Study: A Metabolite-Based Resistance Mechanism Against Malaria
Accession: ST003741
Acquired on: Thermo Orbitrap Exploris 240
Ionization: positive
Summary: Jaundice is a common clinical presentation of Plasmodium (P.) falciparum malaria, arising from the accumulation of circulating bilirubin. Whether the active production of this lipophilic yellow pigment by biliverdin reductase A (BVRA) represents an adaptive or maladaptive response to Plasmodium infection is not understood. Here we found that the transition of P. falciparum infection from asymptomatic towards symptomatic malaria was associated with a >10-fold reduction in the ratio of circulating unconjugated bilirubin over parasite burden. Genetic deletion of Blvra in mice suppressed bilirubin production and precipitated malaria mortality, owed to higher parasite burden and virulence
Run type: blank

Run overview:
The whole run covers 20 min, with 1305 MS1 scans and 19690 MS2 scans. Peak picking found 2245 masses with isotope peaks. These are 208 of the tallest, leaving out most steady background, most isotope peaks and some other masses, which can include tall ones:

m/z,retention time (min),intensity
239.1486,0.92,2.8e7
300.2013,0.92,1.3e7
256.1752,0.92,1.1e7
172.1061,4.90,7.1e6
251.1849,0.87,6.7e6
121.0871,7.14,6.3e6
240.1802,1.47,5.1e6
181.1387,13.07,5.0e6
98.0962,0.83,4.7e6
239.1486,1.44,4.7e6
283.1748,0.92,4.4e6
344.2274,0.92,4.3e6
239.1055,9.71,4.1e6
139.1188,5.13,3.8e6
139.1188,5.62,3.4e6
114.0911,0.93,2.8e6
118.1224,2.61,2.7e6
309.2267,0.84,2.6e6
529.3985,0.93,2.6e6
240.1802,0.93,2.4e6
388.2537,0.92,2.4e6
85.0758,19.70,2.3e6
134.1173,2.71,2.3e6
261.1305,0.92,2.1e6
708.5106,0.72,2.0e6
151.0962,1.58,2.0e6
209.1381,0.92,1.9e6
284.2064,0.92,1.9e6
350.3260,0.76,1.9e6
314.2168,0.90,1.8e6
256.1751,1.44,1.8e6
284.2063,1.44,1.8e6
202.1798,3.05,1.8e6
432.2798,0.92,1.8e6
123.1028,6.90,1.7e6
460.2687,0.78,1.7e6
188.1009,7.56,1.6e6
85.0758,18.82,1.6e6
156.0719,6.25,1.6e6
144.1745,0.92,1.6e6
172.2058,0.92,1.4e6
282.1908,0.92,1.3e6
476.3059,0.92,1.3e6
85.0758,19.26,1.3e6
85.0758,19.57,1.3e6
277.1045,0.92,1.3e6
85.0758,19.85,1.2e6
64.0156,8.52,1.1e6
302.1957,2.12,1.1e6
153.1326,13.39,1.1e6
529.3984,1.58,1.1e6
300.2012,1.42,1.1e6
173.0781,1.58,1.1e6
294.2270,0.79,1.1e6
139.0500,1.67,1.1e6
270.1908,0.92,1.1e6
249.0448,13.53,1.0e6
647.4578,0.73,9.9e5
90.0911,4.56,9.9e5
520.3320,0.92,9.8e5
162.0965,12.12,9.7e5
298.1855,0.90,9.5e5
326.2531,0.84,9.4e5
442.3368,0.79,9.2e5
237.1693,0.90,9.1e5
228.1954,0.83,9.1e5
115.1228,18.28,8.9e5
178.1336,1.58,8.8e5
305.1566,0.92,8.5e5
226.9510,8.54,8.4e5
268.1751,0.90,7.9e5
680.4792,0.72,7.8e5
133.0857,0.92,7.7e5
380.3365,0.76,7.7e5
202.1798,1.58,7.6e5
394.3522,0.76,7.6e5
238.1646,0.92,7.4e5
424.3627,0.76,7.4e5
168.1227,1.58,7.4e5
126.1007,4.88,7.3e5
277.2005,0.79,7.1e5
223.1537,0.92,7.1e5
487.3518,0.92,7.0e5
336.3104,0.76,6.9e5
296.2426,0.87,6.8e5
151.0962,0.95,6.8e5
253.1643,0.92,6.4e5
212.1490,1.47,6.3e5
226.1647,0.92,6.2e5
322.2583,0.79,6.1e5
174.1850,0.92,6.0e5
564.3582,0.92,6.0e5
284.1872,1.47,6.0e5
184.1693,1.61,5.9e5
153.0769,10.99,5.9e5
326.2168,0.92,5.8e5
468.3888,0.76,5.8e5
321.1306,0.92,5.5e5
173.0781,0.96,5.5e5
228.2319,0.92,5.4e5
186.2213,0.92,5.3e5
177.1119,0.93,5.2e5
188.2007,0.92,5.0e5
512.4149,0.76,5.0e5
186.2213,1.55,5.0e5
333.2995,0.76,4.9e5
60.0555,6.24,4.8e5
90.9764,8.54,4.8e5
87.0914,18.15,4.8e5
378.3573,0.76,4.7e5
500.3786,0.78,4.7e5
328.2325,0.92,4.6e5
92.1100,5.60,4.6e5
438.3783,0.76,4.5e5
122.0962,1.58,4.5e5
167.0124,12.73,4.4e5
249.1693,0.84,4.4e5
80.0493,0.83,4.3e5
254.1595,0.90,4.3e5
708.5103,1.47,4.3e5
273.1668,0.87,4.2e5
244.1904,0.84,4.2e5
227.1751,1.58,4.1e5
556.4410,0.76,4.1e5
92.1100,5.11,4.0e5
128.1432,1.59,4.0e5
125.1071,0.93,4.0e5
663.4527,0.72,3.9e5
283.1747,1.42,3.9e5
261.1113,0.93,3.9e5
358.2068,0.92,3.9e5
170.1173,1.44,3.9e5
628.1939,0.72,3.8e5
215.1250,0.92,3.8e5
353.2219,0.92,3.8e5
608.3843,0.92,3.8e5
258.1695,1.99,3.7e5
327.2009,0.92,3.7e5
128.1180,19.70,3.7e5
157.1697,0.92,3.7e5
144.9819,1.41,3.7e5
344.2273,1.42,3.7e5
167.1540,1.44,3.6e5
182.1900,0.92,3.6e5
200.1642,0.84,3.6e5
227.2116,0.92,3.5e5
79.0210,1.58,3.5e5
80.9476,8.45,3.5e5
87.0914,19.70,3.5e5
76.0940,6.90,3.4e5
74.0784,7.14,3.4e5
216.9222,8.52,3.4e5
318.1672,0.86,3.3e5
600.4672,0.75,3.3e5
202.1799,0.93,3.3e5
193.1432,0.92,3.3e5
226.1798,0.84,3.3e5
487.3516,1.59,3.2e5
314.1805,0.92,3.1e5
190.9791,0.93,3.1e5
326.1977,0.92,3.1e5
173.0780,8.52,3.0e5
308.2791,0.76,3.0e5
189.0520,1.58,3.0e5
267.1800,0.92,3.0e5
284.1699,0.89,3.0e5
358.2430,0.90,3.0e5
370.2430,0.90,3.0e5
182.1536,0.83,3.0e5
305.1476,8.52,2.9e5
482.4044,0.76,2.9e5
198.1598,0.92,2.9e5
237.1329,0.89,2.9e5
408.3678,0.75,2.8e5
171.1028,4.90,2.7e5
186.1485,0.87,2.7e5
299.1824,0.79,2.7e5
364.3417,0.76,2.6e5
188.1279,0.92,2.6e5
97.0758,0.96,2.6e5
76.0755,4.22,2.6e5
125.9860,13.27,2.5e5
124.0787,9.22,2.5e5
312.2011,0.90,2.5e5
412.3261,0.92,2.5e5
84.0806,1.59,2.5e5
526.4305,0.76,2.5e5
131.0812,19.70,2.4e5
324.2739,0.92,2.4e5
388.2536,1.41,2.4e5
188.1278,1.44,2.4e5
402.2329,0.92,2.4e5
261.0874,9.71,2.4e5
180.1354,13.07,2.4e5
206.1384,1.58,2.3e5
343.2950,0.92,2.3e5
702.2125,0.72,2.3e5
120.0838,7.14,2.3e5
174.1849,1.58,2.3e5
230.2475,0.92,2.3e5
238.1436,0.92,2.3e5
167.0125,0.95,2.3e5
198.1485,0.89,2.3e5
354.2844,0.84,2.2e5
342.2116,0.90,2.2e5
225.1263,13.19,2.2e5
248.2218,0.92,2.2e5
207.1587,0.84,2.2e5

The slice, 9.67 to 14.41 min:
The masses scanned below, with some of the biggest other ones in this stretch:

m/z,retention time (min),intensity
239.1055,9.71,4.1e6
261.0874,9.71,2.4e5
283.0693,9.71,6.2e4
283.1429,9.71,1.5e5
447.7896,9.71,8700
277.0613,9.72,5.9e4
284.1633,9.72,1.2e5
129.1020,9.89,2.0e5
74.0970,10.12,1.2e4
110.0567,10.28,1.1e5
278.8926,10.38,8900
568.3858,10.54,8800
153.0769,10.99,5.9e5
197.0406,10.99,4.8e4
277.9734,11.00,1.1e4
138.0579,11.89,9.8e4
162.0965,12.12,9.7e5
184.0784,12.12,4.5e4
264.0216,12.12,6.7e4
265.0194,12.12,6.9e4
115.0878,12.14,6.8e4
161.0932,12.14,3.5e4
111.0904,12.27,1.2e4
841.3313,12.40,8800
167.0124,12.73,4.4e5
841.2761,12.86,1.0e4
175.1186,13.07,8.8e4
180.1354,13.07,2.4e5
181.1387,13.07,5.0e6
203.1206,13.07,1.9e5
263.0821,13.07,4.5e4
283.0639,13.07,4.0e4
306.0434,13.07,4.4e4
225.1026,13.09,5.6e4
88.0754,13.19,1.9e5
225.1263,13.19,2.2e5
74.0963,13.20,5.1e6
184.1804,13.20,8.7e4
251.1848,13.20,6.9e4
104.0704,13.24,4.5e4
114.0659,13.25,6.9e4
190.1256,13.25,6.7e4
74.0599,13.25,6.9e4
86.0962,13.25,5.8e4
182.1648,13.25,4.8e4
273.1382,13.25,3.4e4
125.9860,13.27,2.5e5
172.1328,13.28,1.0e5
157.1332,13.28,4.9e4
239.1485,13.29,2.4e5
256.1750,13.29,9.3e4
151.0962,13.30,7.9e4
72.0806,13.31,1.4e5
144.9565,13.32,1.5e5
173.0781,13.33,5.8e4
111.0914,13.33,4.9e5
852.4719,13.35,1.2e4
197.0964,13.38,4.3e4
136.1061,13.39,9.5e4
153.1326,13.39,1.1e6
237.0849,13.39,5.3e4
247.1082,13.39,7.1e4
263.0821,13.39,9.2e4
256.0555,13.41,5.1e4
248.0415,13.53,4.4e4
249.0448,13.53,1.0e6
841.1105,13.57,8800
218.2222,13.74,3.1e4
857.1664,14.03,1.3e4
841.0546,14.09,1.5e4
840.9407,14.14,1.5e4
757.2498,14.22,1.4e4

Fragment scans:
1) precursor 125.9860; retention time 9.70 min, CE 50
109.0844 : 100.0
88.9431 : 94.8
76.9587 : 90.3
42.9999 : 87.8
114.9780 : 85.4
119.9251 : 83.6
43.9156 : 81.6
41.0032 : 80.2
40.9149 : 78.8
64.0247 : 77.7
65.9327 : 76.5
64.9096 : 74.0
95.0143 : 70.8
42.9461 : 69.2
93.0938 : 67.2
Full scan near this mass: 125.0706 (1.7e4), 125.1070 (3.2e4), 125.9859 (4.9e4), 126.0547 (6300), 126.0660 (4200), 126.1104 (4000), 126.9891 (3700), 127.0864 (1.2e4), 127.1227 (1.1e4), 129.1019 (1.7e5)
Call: Likely inorganic or metal-containing ion.

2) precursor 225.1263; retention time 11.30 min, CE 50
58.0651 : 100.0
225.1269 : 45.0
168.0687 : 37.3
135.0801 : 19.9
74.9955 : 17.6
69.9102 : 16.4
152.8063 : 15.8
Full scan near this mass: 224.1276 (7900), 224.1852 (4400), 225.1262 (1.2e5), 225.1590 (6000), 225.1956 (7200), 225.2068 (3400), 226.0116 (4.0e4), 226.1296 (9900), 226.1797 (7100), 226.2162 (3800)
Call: Composition C8H21N2O3S+; not identified further. A better scan would help confirm this.
Peak assignments:
- 225.1269 = precursor
- 168.0687 = C5H14NO3S+ (C3H7N lost)
- 58.0651 = C3H8N+ (C5H13NO3S lost)

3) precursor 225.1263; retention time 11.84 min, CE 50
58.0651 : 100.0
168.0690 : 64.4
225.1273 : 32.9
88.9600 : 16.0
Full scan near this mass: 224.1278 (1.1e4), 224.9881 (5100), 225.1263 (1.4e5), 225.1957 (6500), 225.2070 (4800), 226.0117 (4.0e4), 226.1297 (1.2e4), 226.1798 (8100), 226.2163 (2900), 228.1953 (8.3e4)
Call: Ion formula probably C8H21N2O3S+.
Peak assignments:
- 225.1273 = precursor
- 168.0690 = C5H14NO3S+ (C3H7N lost)
- 58.0651 = C3H8N+ (C5H13NO3S lost)

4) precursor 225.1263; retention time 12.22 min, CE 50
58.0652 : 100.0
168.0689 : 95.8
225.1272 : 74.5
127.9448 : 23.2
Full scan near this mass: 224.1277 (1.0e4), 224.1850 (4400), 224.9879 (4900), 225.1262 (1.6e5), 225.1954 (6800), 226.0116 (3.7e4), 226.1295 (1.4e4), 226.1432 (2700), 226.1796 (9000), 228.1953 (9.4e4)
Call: Composition C8H21N2O3S+; not identified further.
Peak assignments:
- 225.1272 = precursor
- 168.0689 = C5H14NO3S+ (C3H7N lost)
- 58.0652 = C3H8N+ (C5H13NO3S lost)

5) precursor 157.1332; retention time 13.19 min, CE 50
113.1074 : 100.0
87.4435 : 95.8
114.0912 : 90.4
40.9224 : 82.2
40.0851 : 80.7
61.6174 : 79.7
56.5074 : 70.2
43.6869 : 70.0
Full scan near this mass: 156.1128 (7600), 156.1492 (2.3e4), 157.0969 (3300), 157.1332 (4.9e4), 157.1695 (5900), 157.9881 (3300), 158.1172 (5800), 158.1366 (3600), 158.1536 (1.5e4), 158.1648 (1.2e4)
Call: Ion C8H17N2O+, likely [M+H]+ of C8H16N2O; structure open. Some main peaks are unassigned, so the spectrum may be mixed.

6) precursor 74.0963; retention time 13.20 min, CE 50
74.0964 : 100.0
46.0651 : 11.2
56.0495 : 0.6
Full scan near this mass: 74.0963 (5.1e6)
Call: Composition C4H12N+; not identified further.
Peak assignments:
- 74.0964 = precursor
- 46.0651 = C2H8N+ (C2H4 lost)

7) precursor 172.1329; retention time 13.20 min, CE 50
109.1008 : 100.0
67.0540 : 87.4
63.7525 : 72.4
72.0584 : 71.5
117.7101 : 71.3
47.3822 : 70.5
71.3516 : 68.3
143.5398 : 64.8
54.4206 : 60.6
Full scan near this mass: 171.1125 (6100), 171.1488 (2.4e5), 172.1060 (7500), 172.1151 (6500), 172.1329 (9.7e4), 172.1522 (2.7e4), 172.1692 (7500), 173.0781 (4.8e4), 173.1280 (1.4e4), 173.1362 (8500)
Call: Composition C9H18NO2+; not identified further. Some main peaks are unassigned, so the spectrum may be mixed.

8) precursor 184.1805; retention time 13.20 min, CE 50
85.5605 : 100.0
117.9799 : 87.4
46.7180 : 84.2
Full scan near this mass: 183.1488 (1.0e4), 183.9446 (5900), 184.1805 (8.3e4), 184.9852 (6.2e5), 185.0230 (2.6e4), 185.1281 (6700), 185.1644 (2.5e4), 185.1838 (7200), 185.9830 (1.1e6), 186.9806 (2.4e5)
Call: Composition C10H22N3+; not identified further. A better scan would help confirm this. Some main peaks are unassigned, so the spectrum may be mixed.

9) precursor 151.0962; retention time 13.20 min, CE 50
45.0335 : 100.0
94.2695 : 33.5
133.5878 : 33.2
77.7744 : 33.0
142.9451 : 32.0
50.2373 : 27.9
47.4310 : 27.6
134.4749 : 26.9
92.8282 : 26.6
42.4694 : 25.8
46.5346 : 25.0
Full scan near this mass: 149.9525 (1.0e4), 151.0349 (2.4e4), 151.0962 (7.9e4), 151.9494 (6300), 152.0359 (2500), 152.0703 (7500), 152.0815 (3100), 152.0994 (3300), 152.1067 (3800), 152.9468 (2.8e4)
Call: Composition C6H15O4+; not identified further. A better scan would help confirm this. Some main peaks are unassigned, so the spectrum may be mixed.

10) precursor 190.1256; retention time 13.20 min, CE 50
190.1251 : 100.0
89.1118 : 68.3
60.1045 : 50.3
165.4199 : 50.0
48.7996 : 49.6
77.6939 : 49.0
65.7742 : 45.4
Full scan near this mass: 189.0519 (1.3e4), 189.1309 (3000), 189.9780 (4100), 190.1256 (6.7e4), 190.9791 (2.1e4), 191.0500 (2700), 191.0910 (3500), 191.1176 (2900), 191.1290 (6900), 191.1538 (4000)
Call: Composition C9H20NOS+; not identified further. A better scan would help confirm this. Some main peaks are unassigned, so the spectrum may be mixed.

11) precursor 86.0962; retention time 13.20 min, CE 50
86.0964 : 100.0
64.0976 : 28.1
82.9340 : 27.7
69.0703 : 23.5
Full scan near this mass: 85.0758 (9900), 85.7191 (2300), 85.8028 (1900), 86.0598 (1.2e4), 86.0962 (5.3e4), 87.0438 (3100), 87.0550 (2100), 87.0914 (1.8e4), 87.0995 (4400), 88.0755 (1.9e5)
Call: Ion formula probably C5H12N+.

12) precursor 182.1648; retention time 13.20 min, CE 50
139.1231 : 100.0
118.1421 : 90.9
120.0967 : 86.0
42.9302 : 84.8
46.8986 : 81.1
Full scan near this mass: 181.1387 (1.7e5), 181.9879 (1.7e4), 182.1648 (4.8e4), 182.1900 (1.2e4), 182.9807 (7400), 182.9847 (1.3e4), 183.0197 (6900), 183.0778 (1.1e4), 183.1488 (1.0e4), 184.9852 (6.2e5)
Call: Composition C10H20N3+; not identified further. A better scan would help confirm this. Some main peaks are unassigned, so the spectrum may be mixed. The spectrum may be mixed.

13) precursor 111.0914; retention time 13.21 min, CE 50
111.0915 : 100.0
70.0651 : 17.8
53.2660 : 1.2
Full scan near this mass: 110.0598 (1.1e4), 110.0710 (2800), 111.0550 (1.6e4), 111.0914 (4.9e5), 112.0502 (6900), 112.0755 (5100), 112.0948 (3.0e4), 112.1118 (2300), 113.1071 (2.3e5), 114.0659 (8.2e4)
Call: Composition C6H11N2+; not identified further. A better scan would help confirm this.
Peak assignments:
- 111.0915 = precursor
- 70.0651 = C4H8N+ (C2H3N lost)

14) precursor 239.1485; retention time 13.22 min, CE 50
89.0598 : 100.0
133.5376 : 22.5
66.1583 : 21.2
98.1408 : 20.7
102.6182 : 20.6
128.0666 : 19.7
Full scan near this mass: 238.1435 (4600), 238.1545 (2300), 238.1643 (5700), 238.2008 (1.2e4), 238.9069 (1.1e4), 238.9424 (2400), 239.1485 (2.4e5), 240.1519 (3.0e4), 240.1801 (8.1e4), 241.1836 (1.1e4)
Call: Composition C10H23O6+; not identified further. A better scan would help confirm this.

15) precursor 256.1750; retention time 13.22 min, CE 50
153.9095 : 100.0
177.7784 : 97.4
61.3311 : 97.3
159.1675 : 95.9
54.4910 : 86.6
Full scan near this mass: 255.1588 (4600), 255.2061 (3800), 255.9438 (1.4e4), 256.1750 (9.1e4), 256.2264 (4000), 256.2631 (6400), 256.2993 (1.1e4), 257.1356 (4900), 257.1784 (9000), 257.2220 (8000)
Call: Ion formula probably C10H26NO6+. This ion alone may not settle the call. Some main peaks are unassigned, so the spectrum may be mixed.

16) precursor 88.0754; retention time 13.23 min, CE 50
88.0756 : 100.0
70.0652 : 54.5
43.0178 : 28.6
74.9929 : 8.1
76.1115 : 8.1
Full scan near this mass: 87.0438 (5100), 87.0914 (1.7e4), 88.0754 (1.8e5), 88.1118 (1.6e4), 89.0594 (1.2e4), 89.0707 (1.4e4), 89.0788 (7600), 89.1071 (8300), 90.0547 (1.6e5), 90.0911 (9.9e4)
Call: Ion C4H10NO+, likely [M+H]+ of C4H9NO; structure open.
Possible structures for C4H9NO [M+H]+ (probability):
- 2-(1-Aziridinyl)ethanol, OCCN1CC1: 0.25
- 3-aminobut-3-en-2-ol, C=C(N)C(C)O: 0.04
- (1-methylaziridin-2-yl)methanol, CN1CC1CO: 0.03
- something else: 0.68
Peak assignments:
- 88.0756 = precursor
- 70.0652 = C4H8N+ (H2O lost)
- 43.0178 = C2H3O+ (C2H7N lost)

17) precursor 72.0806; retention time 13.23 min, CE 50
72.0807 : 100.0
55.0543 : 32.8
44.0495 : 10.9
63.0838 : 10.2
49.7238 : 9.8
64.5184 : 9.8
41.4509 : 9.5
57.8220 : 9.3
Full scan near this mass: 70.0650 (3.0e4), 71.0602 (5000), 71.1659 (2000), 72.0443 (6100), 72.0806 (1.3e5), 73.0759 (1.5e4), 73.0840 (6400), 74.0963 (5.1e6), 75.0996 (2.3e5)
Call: Ion C4H10N+, likely [M+H]+ of C4H9N; structure open.

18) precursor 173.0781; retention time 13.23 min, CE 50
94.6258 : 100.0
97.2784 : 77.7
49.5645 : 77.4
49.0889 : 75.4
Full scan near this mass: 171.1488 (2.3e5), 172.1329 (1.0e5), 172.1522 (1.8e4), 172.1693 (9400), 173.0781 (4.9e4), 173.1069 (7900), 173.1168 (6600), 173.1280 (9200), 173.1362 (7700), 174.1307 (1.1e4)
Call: Composition C6H14NaO4+; not identified further. This ion alone may not settle the call. Some main peaks are unassigned, so the spectrum may be mixed.

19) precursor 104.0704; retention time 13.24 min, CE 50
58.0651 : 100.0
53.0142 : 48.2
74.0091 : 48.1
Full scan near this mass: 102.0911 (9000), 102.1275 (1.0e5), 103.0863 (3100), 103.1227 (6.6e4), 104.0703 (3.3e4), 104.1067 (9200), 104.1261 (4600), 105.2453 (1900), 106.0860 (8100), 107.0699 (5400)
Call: Ion C4H10NO2+, likely [M+H]+ of C4H9NO2; structure open.
Possible structures for C4H9NO2 [M+H]+ (probability):
- N-Ethylglycine, CCNCC(=O)O: 0.25
- Dimethylglycine, CN(C)CC(=O)O: 0.05
- Methyl L-alaninate, COC(=O)C(C)N: 0.04
- something else: 0.66
Peak assignments:
- 58.0651 = C3H8N+ (CH2O2 lost)

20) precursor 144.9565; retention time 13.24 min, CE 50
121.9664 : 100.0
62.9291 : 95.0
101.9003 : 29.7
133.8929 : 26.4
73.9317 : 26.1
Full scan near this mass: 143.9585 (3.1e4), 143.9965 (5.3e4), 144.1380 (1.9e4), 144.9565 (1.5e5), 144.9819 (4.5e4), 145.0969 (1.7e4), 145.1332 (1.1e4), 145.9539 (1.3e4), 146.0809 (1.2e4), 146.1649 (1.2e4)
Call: Likely inorganic or metal-containing ion.

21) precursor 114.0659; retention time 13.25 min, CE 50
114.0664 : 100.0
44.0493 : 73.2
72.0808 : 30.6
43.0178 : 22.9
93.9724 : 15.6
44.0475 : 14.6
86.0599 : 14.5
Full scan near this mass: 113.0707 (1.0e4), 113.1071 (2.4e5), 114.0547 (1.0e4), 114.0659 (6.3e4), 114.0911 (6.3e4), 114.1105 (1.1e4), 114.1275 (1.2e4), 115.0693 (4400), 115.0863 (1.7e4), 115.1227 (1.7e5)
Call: Ion C4H8N3O+, likely [M+H]+ of C4H7N3O; structure open.
Possible structures for C4H7N3O [M+H]+ (probability):
- Creatinine, CN1CC(=O)NC1=N: 0.19
- 4-methyl-5,6-dihydro-1,2,4-triazin-3-one, CN1CCN=NC1=O: 0.03
- something else: 0.78
Peak assignments:
- 114.0664 = precursor
- 44.0493 = C2H6N+ (C2H2N2O lost)
- 43.0178 = C2H3O+ (C2H5N3 lost)

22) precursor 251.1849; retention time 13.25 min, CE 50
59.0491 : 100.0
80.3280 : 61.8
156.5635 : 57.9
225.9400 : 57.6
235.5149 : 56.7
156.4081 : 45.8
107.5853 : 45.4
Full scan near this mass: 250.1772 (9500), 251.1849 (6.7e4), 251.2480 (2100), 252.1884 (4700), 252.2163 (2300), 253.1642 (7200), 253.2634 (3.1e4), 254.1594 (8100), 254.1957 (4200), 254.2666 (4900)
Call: Ion formula probably C12H27O5+. A better scan would help confirm this. Some main peaks are unassigned, so the spectrum may be mixed.

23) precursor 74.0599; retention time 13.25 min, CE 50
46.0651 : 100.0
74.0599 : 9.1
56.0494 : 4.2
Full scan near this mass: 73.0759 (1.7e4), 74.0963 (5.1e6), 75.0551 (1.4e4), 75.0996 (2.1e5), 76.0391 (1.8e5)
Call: [M+H]+ of C3H7NO; best candidate, uncertain: Dimethylformamide, CN(C)C=O. The spectrum may be mixed.
Possible structures for C3H7NO [M+H]+ (probability):
- Dimethylformamide, CN(C)C=O: 0.53
- N-Methylacetamide, CNC(C)=O: 0.13
- Aminoacetone, CC(=O)CN: 0.04
- Propanamide, CCC(N)=O: 0.03
- something else: 0.27
Peak assignments:
- 74.0599 = precursor
- 56.0494 = C3H6N+ (H2O lost)
- 46.0651 = C2H8N+ (CO lost)

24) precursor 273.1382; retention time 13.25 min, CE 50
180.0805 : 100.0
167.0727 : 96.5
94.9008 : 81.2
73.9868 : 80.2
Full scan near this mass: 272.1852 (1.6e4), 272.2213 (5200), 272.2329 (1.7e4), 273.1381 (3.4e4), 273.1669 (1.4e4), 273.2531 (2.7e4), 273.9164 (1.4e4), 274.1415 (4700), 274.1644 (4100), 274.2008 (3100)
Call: Ion formula probably C19H17N2+. A better scan would help confirm this. The spectrum may be mixed.
Possible structures for C19H16N2 [M+H]+ (probability):
- N,N'-diphenylbenzenecarboximidamide, c1ccc(N=C(Nc2ccccc2)c2ccccc2)cc1: 0.17
- something else: 0.83
Peak assignments:
- 180.0805 = C13H10N+ (C6H7N lost)
- 167.0727 = C12H9N+•

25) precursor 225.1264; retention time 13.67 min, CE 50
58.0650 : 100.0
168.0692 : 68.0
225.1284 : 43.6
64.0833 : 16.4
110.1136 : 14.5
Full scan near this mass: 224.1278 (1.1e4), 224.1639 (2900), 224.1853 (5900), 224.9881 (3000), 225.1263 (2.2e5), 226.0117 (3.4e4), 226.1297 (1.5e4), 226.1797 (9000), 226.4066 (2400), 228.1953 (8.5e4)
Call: Composition C8H21N2O3S+; not identified further.
Peak assignments:
- 225.1284 = precursor
- 168.0692 = C5H14NO3S+ (C3H7N lost)
- 58.0650 = C3H8N+ (C5H13NO3S lost)

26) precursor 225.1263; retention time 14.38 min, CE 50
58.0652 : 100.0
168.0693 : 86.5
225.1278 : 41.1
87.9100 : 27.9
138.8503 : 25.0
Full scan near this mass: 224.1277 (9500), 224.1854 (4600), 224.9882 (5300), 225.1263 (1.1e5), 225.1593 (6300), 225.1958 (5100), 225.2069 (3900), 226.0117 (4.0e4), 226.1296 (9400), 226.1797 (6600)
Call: Ion formula probably C8H21N2O3S+.
Peak assignments:
- 225.1278 = precursor
- 168.0693 = C5H14NO3S+ (C3H7N lost)
- 58.0652 = C3H8N+ (C5H13NO3S lost)

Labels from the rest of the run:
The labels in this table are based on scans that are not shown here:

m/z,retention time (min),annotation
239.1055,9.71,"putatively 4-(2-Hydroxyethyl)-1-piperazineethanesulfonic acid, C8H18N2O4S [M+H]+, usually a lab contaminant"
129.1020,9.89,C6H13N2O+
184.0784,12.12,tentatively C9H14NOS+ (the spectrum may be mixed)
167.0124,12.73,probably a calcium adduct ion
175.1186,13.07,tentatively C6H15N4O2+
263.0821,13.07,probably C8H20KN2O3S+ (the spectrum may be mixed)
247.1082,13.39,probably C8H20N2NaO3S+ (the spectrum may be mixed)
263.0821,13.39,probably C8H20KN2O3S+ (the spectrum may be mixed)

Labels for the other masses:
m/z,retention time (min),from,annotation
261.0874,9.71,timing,"probably [M+Na]+ of the molecule that gives 239.1055 (C8H18N2O4S), usually a lab contaminant"
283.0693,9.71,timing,"probably [M+2Na-H]+ of the molecule that gives 239.1055 (C8H18N2O4S), usually a lab contaminant"
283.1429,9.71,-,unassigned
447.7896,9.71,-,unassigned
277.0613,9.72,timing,"probably [M+K]+ of the molecule that gives 239.1055 (C8H18N2O4S), usually a lab contaminant"
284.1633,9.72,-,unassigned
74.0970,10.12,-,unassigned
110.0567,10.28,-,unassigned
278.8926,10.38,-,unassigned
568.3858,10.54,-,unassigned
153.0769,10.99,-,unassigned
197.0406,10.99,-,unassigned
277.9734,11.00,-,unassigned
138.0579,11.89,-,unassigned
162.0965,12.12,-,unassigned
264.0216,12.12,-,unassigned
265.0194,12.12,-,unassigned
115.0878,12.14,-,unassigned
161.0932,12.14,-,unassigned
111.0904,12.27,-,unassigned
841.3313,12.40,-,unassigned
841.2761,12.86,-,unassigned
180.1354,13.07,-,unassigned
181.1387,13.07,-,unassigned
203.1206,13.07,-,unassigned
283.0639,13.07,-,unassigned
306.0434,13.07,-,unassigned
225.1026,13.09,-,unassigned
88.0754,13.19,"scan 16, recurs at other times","probably C4H9NO [M+H]+ (perhaps background, or a peak's tail)"
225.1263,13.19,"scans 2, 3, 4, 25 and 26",probably C8H21N2O3S+
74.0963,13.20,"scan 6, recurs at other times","C4H12N+ (perhaps background, or a peak's tail)"
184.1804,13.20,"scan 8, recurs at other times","probably C10H22N3+ (the spectrum may be mixed) (perhaps background, or a peak's tail)"
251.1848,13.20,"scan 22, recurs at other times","tentatively C12H27O5+ (the spectrum may be mixed) (perhaps background, or a peak's tail)"
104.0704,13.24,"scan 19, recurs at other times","probably C4H9NO2 [M+H]+ (perhaps background, or a peak's tail)"
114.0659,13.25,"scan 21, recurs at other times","probably C4H7N3O [M+H]+ (perhaps background, or a peak's tail)"
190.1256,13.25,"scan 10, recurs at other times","probably C9H20NOS+ (the spectrum may be mixed) (perhaps background, or a peak's tail)"
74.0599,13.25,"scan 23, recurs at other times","tentatively Dimethylformamide, C3H7NO [M+H]+ (the spectrum may be mixed), usually a lab contaminant (perhaps background, or a peak's tail)"
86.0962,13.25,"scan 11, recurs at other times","tentatively C5H12N+ (perhaps background, or a peak's tail)"
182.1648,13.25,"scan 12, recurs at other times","probably C10H20N3+ (the spectrum may be mixed) (perhaps background, or a peak's tail)"
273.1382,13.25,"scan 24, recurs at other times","tentatively C19H17N2+ (the spectrum may be mixed) (perhaps background, or a peak's tail)"
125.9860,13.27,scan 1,probably an inorganic or metal-containing ion
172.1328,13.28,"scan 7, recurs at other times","probably C9H18NO2+ (the spectrum may be mixed) (perhaps background, or a peak's tail)"
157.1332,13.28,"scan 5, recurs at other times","probably C8H16N2O [M+H]+ (the spectrum may be mixed) (perhaps background, or a peak's tail)"
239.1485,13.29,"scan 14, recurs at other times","probably C10H23O6+ (perhaps background, or a peak's tail)"
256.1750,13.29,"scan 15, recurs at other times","tentatively C10H26NO6+ (the spectrum may be mixed) (perhaps background, or a peak's tail)"
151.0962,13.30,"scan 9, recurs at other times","probably C6H15O4+ (the spectrum may be mixed) (perhaps background, or a peak's tail)"
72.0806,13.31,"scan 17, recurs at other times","probably C4H9N [M+H]+ (perhaps background, or a peak's tail)"
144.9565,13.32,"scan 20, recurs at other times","probably an inorganic or metal-containing ion (perhaps background, or a peak's tail)"
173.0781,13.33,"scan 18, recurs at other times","probably C6H14NaO4+ (the spectrum may be mixed) (perhaps background, or a peak's tail)"
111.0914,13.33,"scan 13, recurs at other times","probably C6H11N2+ (perhaps background, or a peak's tail)"
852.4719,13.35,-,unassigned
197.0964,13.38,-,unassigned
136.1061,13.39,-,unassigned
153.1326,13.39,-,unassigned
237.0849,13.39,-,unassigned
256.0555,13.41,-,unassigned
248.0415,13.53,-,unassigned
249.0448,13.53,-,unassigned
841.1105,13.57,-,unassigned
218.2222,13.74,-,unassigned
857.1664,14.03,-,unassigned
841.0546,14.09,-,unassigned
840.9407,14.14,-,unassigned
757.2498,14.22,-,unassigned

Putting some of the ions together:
- At 9.71 min, 4 masses probably come from one molecule, putatively 4-(2-Hydroxyethyl)-1-piperazineethanesulfonic acid (C8H18N2O4S), usually a lab contaminant: 239.1055 [M+H]+, 261.0874 [M+Na]+, 277.0613 [M+K]+ and 283.0693 [M+2Na-H]+.